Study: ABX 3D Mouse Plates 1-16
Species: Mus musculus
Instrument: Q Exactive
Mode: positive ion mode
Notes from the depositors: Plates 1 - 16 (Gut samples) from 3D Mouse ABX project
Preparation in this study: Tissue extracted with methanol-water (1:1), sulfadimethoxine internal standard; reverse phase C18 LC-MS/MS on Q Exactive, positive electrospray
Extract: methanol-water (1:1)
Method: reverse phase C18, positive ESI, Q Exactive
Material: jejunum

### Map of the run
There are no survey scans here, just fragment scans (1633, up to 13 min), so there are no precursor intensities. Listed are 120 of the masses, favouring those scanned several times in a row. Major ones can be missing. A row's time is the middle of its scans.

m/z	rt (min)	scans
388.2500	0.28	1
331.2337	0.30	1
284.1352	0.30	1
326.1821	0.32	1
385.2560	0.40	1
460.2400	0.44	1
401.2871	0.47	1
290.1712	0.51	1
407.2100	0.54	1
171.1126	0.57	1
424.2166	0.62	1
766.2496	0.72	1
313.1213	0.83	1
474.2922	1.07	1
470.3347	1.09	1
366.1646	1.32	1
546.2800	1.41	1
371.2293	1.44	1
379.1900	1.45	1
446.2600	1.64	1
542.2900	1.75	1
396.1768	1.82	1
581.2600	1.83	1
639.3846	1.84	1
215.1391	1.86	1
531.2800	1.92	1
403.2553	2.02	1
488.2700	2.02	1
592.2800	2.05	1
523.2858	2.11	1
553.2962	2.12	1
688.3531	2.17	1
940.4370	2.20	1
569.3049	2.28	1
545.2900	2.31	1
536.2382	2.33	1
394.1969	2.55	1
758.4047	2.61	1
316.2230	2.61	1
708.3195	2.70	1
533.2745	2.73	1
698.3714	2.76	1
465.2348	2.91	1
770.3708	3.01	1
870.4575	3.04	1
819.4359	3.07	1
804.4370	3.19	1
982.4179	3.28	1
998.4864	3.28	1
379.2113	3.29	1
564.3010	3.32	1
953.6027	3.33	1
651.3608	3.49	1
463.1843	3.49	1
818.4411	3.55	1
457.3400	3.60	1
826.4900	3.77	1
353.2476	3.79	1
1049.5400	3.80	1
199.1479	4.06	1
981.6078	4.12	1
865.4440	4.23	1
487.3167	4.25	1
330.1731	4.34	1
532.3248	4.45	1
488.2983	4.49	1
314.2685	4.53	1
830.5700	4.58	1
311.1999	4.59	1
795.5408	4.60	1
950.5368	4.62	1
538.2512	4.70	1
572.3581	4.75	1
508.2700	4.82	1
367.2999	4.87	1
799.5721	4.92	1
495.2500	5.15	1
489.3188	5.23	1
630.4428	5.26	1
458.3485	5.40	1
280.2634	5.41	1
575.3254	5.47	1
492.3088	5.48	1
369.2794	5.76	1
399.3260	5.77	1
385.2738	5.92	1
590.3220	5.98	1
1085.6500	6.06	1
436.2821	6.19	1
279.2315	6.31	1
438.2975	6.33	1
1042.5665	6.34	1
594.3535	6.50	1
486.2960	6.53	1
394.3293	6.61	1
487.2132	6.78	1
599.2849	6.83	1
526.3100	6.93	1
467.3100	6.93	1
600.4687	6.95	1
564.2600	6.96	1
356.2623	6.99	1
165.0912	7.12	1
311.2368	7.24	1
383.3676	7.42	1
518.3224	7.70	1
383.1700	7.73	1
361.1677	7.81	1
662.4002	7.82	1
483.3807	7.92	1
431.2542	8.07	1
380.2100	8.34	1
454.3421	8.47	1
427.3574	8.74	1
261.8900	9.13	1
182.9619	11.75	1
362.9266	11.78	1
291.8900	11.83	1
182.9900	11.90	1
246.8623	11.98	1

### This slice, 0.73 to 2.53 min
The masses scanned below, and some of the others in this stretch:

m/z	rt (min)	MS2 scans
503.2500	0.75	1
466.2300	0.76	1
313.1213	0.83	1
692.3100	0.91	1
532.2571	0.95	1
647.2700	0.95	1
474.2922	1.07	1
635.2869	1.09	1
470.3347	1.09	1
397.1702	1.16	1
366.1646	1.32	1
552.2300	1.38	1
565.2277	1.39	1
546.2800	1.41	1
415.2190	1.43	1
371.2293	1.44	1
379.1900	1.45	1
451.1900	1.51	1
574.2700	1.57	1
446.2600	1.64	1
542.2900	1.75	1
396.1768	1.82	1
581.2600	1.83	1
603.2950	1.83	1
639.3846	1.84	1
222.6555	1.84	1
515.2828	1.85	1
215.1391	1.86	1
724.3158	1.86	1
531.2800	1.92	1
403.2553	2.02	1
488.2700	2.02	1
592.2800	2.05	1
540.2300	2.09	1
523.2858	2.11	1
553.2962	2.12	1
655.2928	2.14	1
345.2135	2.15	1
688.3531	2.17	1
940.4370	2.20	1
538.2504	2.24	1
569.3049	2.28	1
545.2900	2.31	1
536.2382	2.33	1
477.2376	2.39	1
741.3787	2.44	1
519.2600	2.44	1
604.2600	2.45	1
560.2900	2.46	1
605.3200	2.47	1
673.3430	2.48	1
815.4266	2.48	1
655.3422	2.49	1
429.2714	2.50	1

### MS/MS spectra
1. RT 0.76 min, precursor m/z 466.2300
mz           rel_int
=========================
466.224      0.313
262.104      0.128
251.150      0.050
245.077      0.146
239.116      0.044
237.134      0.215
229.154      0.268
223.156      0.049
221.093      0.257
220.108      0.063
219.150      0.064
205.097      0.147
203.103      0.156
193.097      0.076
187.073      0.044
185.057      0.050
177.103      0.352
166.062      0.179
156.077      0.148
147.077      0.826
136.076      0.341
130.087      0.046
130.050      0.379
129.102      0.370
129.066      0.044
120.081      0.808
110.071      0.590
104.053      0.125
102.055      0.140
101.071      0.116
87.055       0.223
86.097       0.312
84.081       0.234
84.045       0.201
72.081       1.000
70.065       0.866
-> The ion is C21H32N5O7+. Another ion of the same compound would help confirm this.

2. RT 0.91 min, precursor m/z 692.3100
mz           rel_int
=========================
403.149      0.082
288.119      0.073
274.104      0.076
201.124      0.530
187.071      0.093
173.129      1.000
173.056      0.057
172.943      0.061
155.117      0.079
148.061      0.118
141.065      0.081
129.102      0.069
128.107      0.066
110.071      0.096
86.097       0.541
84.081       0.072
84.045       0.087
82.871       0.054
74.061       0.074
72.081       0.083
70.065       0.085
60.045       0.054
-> Assigned product ions: 201.124 C9H17N2O3+, 187.071 C7H11N2O4+, 173.129 C8H17N2O2+, 148.061 C5H10NO4+, 110.071 C5H8N3+, 86.097 C5H12N+. Likely formula C27H45N7O14 ([M+H]+, ion C27H46N7O14+). Class: Polypeptides.

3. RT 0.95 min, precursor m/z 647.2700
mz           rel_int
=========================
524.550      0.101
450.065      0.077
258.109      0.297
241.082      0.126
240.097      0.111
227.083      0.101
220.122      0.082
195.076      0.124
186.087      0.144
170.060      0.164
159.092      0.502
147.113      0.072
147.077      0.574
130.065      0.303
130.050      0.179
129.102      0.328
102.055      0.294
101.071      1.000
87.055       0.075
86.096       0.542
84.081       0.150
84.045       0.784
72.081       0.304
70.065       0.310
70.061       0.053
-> Fragments with one fitting formula: 159.092 C10H11N2+, 147.077 C5H11N2O3+, 101.071 C4H9N2O+, 86.096 C5H12N+, 84.045 C4H6NO+. Possible markers: 159.092 (tryptophan immonium), 86.096 (leucine or isoleucine immonium), 84.045 (glutamate or glutamine fragment). No confident formula. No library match.

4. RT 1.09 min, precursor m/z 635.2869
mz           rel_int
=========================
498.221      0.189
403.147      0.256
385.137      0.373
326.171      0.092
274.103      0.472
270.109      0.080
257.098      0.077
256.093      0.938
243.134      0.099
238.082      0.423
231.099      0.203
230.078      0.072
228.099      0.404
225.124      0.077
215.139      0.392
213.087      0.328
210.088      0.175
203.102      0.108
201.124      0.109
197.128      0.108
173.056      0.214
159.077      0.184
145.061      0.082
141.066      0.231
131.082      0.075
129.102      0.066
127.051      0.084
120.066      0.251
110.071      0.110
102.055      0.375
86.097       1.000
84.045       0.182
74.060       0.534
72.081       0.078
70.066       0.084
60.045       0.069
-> Assigned ions: 274.103 C10H16N3O6+, 256.093 C10H14N3O5+, 238.082 C10H12N3O4+, 228.099 C9H14N3O4+, 86.097 C5H12N+, 74.060 C3H8NO+. Likely formula C25H42N6O13 ([M+H]+, ion C25H43N6O13+).

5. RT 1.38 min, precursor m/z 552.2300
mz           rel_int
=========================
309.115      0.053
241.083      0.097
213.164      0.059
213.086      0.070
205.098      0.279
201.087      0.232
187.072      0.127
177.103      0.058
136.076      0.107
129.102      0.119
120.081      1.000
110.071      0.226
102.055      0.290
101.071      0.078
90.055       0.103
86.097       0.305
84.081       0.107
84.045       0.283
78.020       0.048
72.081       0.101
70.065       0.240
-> Likely formula C24H33N5O10 ([M+H]+, ion C24H34N5O10+). Class: Polypeptides.
Candidates for C24H33N5O10 [M+H]+, with the chance of each:
CC(NC(=O)C(CCC(=O)O)NC(=O)C(CCC(=O)O)NC(=O)CNC(=O)C(N)Cc1ccccc1)C(=O)O (in silico): 13%
not listed: 87%

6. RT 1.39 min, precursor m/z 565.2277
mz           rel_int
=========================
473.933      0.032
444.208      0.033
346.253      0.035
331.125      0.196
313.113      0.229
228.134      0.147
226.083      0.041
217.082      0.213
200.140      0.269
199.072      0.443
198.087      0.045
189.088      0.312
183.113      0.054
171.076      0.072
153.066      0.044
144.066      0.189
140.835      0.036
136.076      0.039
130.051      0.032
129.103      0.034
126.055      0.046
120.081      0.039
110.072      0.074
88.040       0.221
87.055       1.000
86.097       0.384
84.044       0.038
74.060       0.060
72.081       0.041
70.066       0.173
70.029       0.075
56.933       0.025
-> Fragment formulas: 199.072 C8H11N2O4+, 87.055 C3H7N2O+, 86.097 C5H12N+. Likely formula C21H36N6O10S ([M+H]+, ion C21H37N6O10S+).

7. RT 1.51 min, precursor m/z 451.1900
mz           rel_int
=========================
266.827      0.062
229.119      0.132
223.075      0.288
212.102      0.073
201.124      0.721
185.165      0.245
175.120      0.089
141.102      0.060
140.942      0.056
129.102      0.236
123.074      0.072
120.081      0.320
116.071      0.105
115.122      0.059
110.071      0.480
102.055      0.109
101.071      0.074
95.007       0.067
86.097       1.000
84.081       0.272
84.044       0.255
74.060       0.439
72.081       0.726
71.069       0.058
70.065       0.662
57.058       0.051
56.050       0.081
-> Fragments with one fitting formula: 110.071 C5H8N3+, 86.097 C5H12N+, 74.060 C3H8NO+, 72.081 C4H10N+, 70.065 C4H8N+. Possible markers: 110.071 (histidine immonium), 86.097 (leucine or isoleucine immonium), 70.065 (proline immonium). No confident formula. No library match.

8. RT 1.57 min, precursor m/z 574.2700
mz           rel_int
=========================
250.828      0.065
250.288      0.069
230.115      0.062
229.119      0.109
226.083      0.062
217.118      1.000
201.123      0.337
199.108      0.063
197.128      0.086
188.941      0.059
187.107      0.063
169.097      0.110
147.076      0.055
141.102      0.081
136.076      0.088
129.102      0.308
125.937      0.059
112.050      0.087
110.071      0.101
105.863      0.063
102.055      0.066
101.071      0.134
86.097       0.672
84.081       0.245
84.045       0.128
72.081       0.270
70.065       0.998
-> Peaks explained: 217.118 C9H17N2O4+, 86.097 C5H12N+, 70.065 C4H8N+. The ion is C24H40N5O11+.

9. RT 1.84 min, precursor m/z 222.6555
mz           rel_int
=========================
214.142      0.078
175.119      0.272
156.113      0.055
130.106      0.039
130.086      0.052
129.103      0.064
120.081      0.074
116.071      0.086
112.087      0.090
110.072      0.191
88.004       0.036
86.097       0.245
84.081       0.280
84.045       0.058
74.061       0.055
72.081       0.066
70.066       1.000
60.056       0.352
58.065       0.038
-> No confident formula. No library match.

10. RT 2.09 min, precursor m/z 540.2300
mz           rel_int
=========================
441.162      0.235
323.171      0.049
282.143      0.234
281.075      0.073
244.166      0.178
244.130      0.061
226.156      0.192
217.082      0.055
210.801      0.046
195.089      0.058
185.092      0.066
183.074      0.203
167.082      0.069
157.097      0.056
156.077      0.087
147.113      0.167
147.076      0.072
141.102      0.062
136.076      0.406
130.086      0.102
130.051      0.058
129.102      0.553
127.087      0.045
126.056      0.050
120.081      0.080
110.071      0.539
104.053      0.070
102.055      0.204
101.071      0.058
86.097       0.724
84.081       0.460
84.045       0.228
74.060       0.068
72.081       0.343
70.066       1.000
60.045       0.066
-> Best ion formula, uncertain: C21H35N5NaO10+. Another ion of the same compound would help confirm this.

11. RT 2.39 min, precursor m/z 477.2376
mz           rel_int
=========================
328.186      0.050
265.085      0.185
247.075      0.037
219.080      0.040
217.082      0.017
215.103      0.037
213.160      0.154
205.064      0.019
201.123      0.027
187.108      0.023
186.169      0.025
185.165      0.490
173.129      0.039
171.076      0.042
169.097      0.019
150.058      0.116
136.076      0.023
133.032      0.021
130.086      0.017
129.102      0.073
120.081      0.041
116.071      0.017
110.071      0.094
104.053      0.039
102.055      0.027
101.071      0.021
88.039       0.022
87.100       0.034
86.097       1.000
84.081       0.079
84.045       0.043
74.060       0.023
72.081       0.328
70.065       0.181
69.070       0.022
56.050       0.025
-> Likely formula C20H36N4O7S ([M+H]+, ion C20H37N4O7S+).

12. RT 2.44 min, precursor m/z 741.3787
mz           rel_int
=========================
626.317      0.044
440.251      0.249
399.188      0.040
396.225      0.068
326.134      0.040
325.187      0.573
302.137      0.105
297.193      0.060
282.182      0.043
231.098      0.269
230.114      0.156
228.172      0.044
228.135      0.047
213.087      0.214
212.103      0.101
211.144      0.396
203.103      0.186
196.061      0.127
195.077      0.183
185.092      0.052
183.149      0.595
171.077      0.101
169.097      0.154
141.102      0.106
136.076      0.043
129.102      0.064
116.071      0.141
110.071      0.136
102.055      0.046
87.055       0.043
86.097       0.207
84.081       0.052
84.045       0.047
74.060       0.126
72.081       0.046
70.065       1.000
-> Likely formula C32H52N8O12 ([M+H]+, ion C32H53N8O12+).
Candidates for C32H52N8O12 [M+H]+, with the chance of each:
CC(C)CC(NC(=O)C1CCCN1C(=O)C(C)NC(=O)C(CCC(=O)O)NC(=O)C(N)C(C)O)C(=O)NC(CC(N)=O)C(=O)N1CCCC1C(=O)O (in silico): 12%
not listed: 88%

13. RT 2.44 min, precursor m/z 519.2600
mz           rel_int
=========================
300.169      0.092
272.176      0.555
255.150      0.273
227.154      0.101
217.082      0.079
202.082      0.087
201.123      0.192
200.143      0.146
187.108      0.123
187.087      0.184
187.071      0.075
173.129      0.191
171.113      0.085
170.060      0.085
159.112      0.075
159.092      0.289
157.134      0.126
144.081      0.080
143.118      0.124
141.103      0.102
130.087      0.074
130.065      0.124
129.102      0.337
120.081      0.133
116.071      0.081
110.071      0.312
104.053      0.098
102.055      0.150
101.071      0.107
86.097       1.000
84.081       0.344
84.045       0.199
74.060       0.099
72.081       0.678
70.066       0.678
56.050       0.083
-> Fragments with one fitting formula: 110.071 C5H8N3+, 86.097 C5H12N+, 84.081 C5H10N+, 72.081 C4H10N+, 70.066 C4H8N+. Possible markers: 110.071 (histidine immonium), 86.097 (leucine or isoleucine immonium), 84.081 (lysine or pipecolate immonium). Ranked ion formulas (unconfirmed): C29H35N4O5+, score 0.11. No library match.

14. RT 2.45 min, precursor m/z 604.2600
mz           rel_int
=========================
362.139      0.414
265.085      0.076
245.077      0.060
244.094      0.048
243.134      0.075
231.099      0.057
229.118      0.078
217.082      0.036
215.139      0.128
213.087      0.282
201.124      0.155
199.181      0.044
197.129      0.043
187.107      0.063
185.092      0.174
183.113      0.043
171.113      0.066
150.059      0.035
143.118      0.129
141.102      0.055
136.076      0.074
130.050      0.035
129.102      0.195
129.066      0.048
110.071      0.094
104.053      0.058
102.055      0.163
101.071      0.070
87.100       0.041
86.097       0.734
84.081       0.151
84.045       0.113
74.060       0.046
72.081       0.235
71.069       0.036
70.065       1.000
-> Fragments with one fitting formula: 102.055 C4H8NO2+, 86.097 C5H12N+, 84.081 C5H10N+, 72.081 C4H10N+, 70.065 C4H8N+. Possible markers: 86.097 (leucine or isoleucine immonium), 84.081 (lysine or pipecolate immonium), 70.065 (proline immonium). No confident formula. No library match.

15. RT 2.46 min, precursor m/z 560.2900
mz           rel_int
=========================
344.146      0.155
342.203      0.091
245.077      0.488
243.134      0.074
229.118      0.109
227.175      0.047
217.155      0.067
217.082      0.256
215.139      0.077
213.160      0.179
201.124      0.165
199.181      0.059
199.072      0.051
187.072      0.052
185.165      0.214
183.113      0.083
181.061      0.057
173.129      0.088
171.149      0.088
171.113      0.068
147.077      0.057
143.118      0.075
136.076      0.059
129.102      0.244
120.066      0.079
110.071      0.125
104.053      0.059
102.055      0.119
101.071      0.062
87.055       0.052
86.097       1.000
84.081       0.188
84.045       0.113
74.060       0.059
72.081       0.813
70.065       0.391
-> Likely formula C24H41N5O10 ([M+H]+, ion C24H42N5O10+). This scan alone may not settle the call.

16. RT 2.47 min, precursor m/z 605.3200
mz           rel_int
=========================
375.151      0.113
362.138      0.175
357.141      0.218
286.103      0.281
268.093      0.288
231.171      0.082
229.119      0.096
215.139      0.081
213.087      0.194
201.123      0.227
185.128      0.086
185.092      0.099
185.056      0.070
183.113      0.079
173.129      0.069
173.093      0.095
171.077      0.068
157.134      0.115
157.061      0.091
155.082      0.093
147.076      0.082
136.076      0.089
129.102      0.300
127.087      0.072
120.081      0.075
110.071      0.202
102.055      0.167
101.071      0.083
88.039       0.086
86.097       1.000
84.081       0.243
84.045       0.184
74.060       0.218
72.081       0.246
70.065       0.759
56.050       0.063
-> Fragments with one fitting formula: 86.097 C5H12N+, 84.081 C5H10N+, 74.060 C3H8NO+, 72.081 C4H10N+, 70.065 C4H8N+. Possible markers: 86.097 (leucine or isoleucine immonium), 84.081 (lysine or pipecolate immonium), 70.065 (proline immonium). No confident formula. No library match.

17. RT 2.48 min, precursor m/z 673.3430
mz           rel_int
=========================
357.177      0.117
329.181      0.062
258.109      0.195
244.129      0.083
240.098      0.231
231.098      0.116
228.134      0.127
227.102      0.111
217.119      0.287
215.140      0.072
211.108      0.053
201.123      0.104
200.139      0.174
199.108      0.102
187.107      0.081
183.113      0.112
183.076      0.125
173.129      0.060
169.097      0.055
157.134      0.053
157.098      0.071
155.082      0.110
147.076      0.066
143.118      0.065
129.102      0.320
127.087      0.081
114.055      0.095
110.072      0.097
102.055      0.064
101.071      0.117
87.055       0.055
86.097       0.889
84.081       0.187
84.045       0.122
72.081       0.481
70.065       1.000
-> Fragments with one fitting formula: 86.097 C5H12N+, 84.081 C5H10N+, 84.045 C4H6NO+, 72.081 C4H10N+, 70.065 C4H8N+. Possible markers: 86.097 (leucine or isoleucine immonium), 84.081 (lysine or pipecolate immonium), 70.065 (proline immonium). No confident formula. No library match.

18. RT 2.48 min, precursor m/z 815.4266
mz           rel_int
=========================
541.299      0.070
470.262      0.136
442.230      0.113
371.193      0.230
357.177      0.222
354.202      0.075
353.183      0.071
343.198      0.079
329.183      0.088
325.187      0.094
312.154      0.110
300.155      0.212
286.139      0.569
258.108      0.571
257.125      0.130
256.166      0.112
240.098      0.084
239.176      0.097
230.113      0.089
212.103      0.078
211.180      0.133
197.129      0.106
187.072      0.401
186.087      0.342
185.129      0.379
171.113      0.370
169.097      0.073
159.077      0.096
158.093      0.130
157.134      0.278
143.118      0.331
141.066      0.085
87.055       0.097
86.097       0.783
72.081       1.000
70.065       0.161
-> Fragments with one fitting formula: 171.113 C8H15N2O2+, 157.134 C8H17N2O+, 143.118 C7H15N2O+, 86.097 C5H12N+, 72.081 C4H10N+. Possible markers: 86.097 (leucine or isoleucine immonium). No confident formula. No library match.

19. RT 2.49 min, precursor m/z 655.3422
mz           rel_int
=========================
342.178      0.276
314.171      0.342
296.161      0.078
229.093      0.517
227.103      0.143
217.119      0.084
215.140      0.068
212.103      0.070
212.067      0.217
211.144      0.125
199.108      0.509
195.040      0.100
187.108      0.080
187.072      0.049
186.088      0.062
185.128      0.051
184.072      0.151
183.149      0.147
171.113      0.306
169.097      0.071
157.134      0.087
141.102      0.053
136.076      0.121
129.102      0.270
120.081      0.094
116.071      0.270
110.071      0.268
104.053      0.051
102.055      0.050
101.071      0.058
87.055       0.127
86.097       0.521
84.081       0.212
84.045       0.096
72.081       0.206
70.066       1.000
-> Best ion formula, uncertain: C28H47N8O10+. Class: Polypeptides.

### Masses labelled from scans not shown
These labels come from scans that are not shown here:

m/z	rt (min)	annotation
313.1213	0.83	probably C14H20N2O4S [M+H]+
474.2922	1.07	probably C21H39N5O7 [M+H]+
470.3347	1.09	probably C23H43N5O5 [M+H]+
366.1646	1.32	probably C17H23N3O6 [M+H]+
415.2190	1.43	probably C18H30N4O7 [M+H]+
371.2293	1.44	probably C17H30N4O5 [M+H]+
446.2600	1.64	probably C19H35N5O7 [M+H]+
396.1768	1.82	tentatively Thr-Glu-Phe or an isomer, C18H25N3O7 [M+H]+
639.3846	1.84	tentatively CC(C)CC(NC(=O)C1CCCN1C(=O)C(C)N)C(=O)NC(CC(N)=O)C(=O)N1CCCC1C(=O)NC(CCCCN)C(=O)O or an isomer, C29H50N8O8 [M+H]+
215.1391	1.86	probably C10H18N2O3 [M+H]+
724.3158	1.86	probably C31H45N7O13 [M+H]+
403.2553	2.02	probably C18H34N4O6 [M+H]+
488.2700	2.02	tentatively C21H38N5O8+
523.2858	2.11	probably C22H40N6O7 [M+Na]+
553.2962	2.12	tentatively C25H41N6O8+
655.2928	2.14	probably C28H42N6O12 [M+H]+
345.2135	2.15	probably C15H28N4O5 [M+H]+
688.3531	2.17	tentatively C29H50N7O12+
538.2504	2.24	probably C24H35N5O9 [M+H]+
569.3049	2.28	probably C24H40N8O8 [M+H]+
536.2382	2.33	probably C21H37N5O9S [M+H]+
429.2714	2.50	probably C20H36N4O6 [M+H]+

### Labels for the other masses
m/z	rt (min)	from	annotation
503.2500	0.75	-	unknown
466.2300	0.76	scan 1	probably C21H32N5O7+
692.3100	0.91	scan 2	probably C27H45N7O14 [M+H]+
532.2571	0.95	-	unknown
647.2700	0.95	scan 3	unknown
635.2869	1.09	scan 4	probably C25H42N6O13 [M+H]+
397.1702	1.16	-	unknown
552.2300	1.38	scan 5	probably C24H33N5O10 [M+H]+
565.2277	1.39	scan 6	probably C21H36N6O10S [M+H]+
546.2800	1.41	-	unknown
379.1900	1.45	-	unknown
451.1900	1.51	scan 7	unknown
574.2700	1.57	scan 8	C24H40N5O11+
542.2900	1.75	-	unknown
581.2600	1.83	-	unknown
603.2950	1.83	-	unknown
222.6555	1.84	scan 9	unknown
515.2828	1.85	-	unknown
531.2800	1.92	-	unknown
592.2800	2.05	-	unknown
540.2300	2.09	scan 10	tentatively C21H35N5NaO10+
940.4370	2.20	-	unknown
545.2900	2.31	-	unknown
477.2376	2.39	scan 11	probably C20H36N4O7S [M+H]+
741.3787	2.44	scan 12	probably C32H52N8O12 [M+H]+
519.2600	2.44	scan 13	unknown
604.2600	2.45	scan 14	unknown
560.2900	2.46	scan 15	probably C24H41N5O10 [M+H]+
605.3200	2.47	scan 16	unknown
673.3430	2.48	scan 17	unknown
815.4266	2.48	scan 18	unknown
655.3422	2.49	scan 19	tentatively C28H47N8O10+